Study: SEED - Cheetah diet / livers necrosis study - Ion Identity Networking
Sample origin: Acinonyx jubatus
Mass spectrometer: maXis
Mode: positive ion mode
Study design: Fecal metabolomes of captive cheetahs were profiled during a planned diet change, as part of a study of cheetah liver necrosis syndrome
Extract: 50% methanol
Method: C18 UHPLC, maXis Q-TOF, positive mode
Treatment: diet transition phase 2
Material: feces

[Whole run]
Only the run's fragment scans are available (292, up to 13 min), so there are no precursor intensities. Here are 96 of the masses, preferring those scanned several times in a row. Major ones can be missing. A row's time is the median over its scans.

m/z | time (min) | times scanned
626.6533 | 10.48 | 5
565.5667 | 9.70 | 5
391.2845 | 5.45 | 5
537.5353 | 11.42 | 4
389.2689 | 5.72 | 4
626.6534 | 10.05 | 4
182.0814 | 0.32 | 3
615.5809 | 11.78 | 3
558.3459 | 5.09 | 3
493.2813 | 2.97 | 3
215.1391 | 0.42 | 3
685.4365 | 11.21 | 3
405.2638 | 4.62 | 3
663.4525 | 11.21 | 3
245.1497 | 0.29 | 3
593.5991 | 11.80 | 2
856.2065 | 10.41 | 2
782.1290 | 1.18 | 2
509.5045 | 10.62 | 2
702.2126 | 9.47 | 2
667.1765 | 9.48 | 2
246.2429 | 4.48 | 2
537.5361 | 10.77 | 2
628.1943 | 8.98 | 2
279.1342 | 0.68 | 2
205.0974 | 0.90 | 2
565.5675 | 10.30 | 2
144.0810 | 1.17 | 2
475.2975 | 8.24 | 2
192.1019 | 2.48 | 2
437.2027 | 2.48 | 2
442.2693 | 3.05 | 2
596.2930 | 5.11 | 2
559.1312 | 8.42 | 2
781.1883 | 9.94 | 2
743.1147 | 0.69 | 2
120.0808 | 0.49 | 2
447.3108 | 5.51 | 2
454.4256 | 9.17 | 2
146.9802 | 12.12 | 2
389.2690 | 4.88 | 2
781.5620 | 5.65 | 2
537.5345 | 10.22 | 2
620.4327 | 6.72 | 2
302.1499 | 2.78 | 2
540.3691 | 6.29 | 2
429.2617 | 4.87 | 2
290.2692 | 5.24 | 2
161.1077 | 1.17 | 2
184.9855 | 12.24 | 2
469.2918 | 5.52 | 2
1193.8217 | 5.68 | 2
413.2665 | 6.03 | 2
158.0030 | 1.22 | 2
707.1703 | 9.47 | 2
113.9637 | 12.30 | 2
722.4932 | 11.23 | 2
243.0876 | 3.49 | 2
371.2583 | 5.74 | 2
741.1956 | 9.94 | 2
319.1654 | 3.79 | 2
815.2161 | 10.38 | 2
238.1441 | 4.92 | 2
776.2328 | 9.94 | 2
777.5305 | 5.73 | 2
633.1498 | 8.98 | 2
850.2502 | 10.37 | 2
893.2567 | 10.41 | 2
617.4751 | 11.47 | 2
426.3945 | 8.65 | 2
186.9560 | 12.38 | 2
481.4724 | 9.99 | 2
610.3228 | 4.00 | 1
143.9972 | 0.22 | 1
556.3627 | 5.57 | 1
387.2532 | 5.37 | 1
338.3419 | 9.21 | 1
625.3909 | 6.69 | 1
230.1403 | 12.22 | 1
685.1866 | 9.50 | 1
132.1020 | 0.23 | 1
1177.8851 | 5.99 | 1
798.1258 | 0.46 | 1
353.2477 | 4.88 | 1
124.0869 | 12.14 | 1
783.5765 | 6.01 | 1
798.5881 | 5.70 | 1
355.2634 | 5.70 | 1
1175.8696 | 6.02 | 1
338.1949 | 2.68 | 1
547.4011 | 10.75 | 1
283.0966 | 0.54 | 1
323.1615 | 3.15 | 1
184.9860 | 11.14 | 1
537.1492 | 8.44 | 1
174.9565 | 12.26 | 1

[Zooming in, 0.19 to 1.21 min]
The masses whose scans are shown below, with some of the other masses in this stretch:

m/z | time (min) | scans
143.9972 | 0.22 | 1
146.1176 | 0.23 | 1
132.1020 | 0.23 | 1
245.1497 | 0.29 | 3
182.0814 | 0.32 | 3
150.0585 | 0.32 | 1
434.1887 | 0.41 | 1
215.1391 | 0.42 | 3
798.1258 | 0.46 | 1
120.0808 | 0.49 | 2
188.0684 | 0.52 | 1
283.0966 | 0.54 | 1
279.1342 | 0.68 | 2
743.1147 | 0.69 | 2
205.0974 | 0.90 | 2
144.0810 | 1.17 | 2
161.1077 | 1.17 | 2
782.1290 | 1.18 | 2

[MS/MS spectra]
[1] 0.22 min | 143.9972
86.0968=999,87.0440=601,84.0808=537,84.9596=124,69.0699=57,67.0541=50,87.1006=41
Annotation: No formula scored well. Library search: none.

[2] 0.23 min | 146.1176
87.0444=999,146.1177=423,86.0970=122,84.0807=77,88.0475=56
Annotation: [M]+ of C7H16NO2; best candidate, uncertain: Acetylcholine, CC(=O)OCC[N+](C)(C)C. Estimated probability 0.57.
Annotated peaks:
  84.0807: C5H10N+
  86.0970: C5H12N+
  87.0444: C4H7O2+
  146.1177: C7H16NO2+ (precursor)
Chance of each structure for C7H16NO2 [M]+:
  0.57 Acetylcholine, CC(=O)OCC[N+](C)(C)C
  0.09 Deoxycarnitine, C[N+](C)(C)CCCC(=O)O
  0.34 something else

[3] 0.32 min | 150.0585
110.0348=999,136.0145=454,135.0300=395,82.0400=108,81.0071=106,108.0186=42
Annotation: Tentative composition C5H12NO2S+. Some main peaks are unassigned, so the spectrum may be mixed.

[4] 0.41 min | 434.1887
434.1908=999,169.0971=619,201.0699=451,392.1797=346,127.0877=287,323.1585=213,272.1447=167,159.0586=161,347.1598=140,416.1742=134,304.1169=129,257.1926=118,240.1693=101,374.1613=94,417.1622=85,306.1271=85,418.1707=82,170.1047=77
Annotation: Ion C17H32N5O4S2+, likely [M+H]+ of C17H31N5O4S2; structure open. A better scan would help confirm this. Estimated probability 0.80.
Annotated peaks:
  127.0877: C6H11N2O+
  159.0586: C6H11N2OS+
  169.0971: C8H13N2O2+
  170.1047: C6H12N5O+
  306.1271: C15H20N3O2S+
  392.1797: C15H30N5O3S2+
  417.1622: C17H29N4O4S2+
  418.1707: C17H30N4O4S2+•
  434.1908: C17H32N5O4S2+ (precursor)

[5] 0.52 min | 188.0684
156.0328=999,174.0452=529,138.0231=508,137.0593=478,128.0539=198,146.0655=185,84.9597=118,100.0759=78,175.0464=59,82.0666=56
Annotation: Tentative composition C9H11NNaO2+. Another ion of the same compound would help confirm this. Some main peaks are unassigned, so the spectrum may be mixed.

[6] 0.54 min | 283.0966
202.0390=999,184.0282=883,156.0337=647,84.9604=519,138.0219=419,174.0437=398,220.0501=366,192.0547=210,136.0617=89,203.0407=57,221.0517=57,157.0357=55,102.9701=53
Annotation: Reads as calcium adduct ion (CaC11H19N2O4+). Estimated probability 0.78.

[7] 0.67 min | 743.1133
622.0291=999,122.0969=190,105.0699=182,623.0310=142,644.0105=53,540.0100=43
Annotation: By mass alone: 122.0969 C8H12N+, 105.0699 C8H9+. No formula scored well. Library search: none.

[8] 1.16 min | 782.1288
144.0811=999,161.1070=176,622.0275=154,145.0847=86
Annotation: By mass alone: 161.1070 C10H13N2+, 144.0811 C10H10N+. No formula scored well. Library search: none.

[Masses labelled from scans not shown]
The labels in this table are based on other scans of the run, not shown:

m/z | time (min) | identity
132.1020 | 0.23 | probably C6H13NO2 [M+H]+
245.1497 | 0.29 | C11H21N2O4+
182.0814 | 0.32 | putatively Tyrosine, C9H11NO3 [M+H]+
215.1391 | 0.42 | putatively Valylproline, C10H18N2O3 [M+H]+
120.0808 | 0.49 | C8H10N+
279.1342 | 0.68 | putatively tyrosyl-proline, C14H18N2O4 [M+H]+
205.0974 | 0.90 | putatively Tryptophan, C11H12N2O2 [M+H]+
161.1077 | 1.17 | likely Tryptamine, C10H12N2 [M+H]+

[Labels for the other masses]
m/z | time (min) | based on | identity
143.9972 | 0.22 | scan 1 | unlabelled
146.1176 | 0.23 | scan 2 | tentatively Acetylcholine, C7H16NO2 [M]+
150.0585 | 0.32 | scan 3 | tentatively C5H12NO2S+ (the spectrum may be mixed)
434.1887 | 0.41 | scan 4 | probably C17H31N5O4S2 [M+H]+
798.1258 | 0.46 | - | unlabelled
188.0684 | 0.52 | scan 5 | tentatively C9H11NNaO2+ (the spectrum may be mixed)
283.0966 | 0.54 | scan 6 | probably a calcium adduct ion
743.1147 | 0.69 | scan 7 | unlabelled
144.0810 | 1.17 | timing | probably [M+H-NH3]+ of the molecule that gives 161.1077 (likely Tryptamine)
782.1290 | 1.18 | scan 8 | unlabelled

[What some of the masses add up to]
- At 1.17 min, 2 masses probably come from one molecule, likely Tryptamine (C10H12N2): 161.1077 [M+H]+ and 144.0810 [M+H-NH3]+.